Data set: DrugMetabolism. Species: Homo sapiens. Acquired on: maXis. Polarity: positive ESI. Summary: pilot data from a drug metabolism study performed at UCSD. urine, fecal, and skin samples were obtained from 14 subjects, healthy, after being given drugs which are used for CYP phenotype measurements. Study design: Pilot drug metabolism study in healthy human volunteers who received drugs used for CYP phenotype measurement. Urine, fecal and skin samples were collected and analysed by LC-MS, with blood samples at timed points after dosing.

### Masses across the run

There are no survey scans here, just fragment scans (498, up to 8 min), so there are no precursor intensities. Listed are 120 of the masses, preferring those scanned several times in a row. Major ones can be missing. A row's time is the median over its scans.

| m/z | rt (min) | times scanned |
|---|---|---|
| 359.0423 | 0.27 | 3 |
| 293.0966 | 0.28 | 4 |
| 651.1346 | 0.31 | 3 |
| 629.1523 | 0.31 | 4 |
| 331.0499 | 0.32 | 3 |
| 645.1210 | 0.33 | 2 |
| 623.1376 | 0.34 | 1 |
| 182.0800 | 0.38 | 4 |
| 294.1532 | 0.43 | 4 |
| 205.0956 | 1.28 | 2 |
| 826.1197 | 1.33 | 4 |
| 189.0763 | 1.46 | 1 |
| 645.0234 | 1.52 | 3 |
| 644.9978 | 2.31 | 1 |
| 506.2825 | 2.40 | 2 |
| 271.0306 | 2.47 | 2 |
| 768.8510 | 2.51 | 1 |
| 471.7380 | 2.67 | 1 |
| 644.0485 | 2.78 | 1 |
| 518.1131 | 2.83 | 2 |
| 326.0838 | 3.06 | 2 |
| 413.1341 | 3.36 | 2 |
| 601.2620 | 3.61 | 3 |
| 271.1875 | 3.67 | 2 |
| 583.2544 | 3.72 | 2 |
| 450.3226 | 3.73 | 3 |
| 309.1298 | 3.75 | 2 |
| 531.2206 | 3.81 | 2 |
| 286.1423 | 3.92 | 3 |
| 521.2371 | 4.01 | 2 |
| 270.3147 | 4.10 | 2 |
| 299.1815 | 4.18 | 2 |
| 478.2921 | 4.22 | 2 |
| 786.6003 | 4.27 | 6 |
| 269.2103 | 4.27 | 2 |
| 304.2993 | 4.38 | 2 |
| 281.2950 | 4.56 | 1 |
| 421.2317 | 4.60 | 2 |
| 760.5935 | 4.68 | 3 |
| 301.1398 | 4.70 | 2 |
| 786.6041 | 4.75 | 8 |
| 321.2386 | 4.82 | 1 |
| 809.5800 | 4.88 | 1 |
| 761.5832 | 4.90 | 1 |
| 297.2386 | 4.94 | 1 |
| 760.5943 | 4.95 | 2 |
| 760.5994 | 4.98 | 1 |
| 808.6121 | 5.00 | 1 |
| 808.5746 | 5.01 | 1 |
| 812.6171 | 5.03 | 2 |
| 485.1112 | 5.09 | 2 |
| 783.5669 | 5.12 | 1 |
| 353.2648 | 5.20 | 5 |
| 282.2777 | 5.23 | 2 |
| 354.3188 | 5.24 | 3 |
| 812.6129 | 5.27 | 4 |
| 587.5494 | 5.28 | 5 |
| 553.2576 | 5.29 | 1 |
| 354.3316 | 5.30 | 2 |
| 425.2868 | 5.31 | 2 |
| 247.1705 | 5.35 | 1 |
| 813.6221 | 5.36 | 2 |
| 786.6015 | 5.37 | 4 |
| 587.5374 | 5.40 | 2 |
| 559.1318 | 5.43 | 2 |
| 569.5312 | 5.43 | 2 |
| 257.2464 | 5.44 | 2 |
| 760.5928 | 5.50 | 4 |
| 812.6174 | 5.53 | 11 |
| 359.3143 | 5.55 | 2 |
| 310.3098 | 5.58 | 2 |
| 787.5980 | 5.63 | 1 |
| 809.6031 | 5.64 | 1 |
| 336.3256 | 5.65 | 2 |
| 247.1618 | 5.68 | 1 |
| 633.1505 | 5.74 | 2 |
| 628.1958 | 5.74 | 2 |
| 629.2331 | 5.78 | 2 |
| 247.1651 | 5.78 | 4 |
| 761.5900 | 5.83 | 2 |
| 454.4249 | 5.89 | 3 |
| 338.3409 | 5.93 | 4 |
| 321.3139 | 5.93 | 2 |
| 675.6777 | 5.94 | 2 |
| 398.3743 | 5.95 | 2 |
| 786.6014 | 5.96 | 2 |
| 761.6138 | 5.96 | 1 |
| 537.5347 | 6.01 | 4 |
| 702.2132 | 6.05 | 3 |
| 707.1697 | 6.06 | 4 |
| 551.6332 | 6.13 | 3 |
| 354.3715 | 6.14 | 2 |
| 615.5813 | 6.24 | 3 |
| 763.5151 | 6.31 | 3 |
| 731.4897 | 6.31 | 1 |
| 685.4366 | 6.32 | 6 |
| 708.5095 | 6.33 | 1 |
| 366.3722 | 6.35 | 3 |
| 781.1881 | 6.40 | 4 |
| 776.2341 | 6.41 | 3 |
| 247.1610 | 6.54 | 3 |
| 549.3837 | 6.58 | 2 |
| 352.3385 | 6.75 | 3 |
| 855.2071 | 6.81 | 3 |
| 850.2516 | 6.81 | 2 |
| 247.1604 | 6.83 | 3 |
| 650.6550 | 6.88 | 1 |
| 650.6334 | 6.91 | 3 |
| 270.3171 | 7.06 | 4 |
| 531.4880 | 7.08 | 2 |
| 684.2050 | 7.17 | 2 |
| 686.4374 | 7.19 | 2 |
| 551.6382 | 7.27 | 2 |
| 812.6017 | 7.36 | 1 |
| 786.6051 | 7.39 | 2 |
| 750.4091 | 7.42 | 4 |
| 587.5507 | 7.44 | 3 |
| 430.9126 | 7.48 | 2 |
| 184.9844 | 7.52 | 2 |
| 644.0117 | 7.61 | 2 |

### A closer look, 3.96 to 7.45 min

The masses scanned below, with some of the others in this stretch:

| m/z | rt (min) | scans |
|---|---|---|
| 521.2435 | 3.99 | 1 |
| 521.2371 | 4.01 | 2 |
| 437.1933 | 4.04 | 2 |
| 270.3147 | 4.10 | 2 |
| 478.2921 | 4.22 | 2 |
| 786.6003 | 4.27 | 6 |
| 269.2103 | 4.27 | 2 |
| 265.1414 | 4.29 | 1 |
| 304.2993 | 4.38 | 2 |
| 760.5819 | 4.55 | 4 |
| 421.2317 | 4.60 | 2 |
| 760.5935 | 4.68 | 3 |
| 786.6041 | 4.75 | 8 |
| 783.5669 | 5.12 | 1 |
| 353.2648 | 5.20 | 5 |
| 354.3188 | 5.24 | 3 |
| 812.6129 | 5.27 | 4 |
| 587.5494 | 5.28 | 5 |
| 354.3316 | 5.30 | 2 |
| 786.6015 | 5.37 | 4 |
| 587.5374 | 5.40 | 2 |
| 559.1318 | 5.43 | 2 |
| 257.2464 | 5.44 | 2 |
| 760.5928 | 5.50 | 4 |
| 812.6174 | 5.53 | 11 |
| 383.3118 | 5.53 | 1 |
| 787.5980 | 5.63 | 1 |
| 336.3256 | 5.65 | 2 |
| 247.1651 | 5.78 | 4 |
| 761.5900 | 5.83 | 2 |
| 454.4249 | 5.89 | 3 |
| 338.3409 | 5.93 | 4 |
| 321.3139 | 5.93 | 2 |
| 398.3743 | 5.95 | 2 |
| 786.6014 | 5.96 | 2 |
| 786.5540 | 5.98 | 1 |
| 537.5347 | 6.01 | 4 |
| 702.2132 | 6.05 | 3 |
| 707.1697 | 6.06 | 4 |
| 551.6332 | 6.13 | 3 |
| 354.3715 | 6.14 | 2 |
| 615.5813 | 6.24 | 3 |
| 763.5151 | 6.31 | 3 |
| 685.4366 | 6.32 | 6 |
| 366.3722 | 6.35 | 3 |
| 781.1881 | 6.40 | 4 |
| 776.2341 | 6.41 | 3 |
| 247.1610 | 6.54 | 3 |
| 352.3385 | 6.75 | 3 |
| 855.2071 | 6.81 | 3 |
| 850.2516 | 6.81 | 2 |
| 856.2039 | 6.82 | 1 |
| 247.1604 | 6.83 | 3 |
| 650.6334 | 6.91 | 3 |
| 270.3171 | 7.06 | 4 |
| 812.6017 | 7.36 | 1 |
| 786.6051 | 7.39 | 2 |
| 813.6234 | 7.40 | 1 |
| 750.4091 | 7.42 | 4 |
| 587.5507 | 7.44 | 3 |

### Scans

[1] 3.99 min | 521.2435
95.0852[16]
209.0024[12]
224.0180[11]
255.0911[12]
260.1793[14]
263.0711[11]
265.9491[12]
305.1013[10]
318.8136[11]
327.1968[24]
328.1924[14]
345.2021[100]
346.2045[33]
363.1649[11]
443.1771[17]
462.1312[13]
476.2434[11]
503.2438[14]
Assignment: Best ion formula, uncertain: C27H37O10+. This scan alone may not settle the call. Estimated probability 0.76.
Annotated peaks: 363.1649 C16H27O9+; 345.2021 C21H29O4+; 305.1013 C16H17O6+; 263.0711 C17H11O3+; 95.0852 C7H11+
Structure candidates for C27H36O10 [M+H]+, most likely first: CCCCCc1cc(O)c2c(c1)OC(C)(C)C1CCC(C(=O)OC3OC(C(=O)O)C(O)C(O)C3O)=CC21 (0.14); none of these (0.86)

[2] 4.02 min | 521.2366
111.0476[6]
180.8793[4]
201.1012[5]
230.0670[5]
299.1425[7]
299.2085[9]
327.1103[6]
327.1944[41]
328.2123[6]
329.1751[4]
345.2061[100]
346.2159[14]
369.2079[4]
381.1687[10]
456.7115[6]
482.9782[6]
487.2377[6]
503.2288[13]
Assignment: Best ion formula, uncertain: C27H37O10+. This scan alone may not settle the call. Estimated probability 0.76.
Annotated peaks: 503.2288 C27H35O9+ loss of H2O; 345.2061 C21H29O4+; 329.1751 C20H25O4+; 327.1944 C21H27O3+
Structure candidates for C27H36O10 [M+H]+, most likely first: CCCCCc1cc(O)c2c(c1)OC(C)(C)C1CCC(C(=O)OC3OC(C(=O)O)C(O)C(O)C3O)=CC21 (0.14); none of these (0.86)

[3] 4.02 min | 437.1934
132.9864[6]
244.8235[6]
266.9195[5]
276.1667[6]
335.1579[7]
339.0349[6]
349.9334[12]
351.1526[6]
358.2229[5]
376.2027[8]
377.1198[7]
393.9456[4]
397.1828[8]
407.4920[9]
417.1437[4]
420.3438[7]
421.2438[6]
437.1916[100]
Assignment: Composition C24H30NaO6+; not identified further. Another ion of the same compound would help confirm this.

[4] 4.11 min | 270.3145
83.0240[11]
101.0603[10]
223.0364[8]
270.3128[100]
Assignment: Best ion formula, uncertain: C18H40N+.

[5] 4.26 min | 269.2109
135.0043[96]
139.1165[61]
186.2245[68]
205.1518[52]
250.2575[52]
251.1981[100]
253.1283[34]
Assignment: Composition C16H29O3+; not identified further. This scan alone may not settle the call. Much of the strong signal is not assigned to this ion.

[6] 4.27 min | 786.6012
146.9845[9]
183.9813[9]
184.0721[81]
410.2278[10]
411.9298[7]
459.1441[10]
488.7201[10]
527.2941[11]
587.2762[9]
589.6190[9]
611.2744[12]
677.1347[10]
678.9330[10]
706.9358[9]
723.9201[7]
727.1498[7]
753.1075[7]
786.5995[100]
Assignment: Best ion formula, uncertain: C44H85NO8P+. Estimated probability 0.74.
Annotated peaks: 786.5995 C44H85NO8P+ precursor; 184.0721 C5H15NO4P+; 146.9845 C4H4O4P+

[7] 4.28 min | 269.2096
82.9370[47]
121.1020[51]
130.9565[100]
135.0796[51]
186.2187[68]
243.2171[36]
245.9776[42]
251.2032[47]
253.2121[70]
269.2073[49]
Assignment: Composition C16H29O3+; not identified further. This scan alone may not settle the call. Much of the strong signal is not assigned to this ion.

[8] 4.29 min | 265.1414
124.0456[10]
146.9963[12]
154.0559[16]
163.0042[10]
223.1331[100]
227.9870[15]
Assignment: Likely formula C15H20O4 ([M+H]+, ion C15H21O4+). This scan alone may not settle the call. Estimated probability 0.85.
Annotated peaks: 223.1331 C13H19O3+ loss of C2H2O

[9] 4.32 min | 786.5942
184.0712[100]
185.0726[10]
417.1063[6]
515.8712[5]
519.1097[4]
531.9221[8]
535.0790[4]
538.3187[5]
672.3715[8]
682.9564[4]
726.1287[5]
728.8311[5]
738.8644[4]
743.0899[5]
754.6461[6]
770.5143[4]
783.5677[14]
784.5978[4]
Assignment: Composition C44H85NO8P+; not identified further. This scan alone may not settle the call. Estimated probability 0.92.
Annotated peaks: 184.0712 C5H15NO4P+

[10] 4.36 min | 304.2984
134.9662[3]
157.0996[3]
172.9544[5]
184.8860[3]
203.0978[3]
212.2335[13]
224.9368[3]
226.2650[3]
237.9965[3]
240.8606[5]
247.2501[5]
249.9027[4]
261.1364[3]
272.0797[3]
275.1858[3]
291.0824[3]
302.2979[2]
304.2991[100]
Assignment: Composition C21H38N+; not identified further. This scan alone may not settle the call.

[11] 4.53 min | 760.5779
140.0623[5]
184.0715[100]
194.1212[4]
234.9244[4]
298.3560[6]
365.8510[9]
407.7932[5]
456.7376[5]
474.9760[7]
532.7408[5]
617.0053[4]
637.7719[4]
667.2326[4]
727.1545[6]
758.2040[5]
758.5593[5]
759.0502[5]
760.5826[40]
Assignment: A weak lead: PC 34:1, C42H82NO8P, [M+H]+. Estimated probability 0.56.
Annotated peaks: 760.5826 C42H83NO8P+ precursor; 184.0715 C5H15NO4P+

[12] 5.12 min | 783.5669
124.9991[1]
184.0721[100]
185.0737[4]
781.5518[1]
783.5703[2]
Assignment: A weak lead: PC 36:4, C44H80NO8P, [M+H]+. What was isolated is the M+1 isotope of that ion. Estimated probability 0.66.

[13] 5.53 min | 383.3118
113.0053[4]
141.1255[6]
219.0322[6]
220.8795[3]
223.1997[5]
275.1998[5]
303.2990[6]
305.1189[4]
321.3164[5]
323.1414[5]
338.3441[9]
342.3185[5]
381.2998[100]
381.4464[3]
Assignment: Best ion formula, uncertain: C21H44NaO4+. Another ion of the same compound would help confirm this.

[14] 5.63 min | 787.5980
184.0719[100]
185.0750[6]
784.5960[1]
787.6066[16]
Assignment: Best ion formula, uncertain: C43H84N2O8P+. Estimated probability 0.81.
Annotated peaks: 184.0719 C5H15NO4P+

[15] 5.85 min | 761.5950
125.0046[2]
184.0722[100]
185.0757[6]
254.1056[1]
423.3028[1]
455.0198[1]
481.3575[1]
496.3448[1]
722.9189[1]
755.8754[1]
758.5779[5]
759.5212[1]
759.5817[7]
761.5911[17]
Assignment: Best ion formula, uncertain: C42H83NO8P+. What was isolated is the M+1 isotope of that ion. Estimated probability 0.56.

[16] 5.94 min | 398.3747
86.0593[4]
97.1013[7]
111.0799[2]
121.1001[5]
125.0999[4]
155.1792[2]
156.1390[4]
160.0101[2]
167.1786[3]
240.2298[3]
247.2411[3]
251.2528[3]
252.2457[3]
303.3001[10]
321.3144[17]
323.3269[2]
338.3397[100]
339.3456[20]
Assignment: Best ion formula, uncertain: C23H48N3O2+. Estimated probability 0.60.
Annotated peaks: 338.3397 C22H44NO+ loss of CH4N2O; 321.3144 C22H41O+ loss of CH7N3O; 121.1001 C9H13+; 97.1013 C7H13+; 86.0593 C4H8NO+

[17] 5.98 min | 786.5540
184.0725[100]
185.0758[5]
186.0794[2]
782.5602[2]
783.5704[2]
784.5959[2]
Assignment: Best ion formula, uncertain: C43H81NO9P+.
Annotated peaks: 184.0725 C5H15NO4P+

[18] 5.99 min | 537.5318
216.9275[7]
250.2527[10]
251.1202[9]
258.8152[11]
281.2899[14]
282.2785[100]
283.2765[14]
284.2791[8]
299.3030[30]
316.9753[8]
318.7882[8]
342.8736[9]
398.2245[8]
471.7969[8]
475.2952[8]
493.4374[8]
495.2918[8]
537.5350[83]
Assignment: [M+H]+ of C34H68N2O2; a weak lead is N-[2-(hexadecanoylamino)ethyl]hexadecanamide, CCCCCCCCCCCCCCCC(=O)NCCNC(=O)CCCCCCCCCCCCCCC or something close to it. This scan alone may not settle the call. Estimated probability 0.62.
Annotated peaks: 537.5350 C34H69N2O2+ precursor; 299.3030 C18H39N2O+; 282.2785 C18H36NO+; 250.2527 C17H32N+

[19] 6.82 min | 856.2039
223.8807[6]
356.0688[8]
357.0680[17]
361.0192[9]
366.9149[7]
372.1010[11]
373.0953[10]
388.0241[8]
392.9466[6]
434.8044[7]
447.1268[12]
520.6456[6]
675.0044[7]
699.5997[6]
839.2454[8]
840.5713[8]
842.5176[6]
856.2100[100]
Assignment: Best ion formula, uncertain: C42H40NaO18+. What was isolated is the M+1 isotope of that ion.

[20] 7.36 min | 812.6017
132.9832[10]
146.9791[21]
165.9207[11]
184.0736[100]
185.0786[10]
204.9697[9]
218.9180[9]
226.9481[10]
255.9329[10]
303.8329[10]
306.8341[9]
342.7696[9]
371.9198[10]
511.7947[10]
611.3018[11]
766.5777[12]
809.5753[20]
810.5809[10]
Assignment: Best ion formula, uncertain: C46H85NO8P+. What was isolated is the M+2 isotope of that ion.

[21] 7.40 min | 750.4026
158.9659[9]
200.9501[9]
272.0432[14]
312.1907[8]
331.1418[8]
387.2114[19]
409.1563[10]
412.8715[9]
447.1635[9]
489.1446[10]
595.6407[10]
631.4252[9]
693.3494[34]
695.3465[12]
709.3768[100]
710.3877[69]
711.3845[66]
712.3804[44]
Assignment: Formula candidates: C32H65NO16P+ 0.10.

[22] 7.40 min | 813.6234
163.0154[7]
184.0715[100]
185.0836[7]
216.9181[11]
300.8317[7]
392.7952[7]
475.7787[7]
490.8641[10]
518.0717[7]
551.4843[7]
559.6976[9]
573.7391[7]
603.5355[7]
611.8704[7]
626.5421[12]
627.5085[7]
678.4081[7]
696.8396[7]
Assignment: Best ion formula, uncertain: C46H87NO8P+. What was isolated is the M+1 isotope of that ion. Estimated probability 0.59.

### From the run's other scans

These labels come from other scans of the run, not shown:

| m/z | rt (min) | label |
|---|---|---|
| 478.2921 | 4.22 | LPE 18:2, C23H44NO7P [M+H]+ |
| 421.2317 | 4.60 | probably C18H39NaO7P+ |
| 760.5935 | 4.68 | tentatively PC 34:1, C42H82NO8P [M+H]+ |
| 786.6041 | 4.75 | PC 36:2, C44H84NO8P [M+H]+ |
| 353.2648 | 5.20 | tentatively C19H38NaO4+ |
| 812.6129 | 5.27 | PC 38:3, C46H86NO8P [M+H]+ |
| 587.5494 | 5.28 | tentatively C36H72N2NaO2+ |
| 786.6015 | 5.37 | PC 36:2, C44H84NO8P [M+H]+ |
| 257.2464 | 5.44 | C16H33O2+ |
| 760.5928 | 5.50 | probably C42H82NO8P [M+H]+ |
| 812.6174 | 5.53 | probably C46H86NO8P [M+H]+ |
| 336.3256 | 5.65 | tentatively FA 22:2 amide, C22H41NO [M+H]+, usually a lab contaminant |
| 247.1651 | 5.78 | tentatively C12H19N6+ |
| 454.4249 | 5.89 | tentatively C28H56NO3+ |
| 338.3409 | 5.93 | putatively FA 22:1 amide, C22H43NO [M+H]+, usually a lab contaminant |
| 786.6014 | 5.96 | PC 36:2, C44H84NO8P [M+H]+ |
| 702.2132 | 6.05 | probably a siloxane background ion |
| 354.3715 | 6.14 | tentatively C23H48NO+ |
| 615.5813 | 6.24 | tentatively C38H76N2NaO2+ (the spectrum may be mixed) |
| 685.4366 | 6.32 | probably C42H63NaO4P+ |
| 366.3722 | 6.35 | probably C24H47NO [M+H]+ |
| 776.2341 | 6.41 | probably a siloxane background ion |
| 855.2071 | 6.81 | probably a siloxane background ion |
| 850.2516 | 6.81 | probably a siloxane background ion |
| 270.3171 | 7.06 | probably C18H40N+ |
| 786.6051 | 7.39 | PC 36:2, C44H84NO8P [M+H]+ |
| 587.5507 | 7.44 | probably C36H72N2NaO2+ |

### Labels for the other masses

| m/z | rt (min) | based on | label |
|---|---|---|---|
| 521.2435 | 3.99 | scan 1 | tentatively C27H37O10+ |
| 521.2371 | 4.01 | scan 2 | tentatively C27H37O10+ |
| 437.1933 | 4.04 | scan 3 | probably C24H30NaO6+ |
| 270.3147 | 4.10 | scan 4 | tentatively C18H40N+ |
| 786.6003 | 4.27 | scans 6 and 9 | tentatively C44H85NO8P+ |
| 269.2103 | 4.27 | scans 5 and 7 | probably C16H29O3+ (the spectrum may be mixed) |
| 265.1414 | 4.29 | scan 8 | probably C15H20O4 [M+H]+ |
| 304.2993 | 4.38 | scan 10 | probably C21H38N+ |
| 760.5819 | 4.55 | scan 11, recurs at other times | tentatively PC 34:1, C42H82NO8P [M+H]+ (perhaps background, or a peak's tail) |
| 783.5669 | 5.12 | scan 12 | perhaps an isotope peak of C44H81NO8P+ |
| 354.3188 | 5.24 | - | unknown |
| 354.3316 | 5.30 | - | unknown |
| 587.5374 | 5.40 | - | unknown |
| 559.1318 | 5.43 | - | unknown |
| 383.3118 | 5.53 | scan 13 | tentatively C21H44NaO4+ |
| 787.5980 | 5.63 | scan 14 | tentatively C43H84N2O8P+ |
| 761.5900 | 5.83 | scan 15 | perhaps an isotope peak of C42H83NO8P+ |
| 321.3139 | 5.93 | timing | probably [M+H-NH3]+ of the molecule that gives 338.3409 (putatively FA 22:1 amide), usually a lab contaminant |
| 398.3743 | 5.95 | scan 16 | tentatively C23H48N3O2+ |
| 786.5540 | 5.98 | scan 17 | tentatively C43H81NO9P+ |
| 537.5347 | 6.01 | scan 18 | tentatively N-[2-(hexadecanoylamino)ethyl]hexadecanamide or an isomer, C34H68N2O2 [M+H]+, usually a lab contaminant |
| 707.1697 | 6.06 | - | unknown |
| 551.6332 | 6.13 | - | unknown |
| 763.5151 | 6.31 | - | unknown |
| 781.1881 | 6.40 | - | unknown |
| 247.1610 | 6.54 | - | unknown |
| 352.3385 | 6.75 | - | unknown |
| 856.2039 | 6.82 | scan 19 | perhaps an isotope peak of C42H40NaO18+ |
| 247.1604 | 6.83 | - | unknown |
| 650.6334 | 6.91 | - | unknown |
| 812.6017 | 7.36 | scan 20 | perhaps an isotope peak of C46H85NO8P+ |
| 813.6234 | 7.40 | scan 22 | perhaps an isotope peak of C46H87NO8P+ |
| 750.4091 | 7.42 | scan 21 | unknown |

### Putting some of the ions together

- At 5.93 min, 2 masses probably come from one molecule, putatively FA 22:1 amide (C22H43NO), usually a lab contaminant: 338.3409 [M+H]+ and 321.3139 [M+H-NH3]+.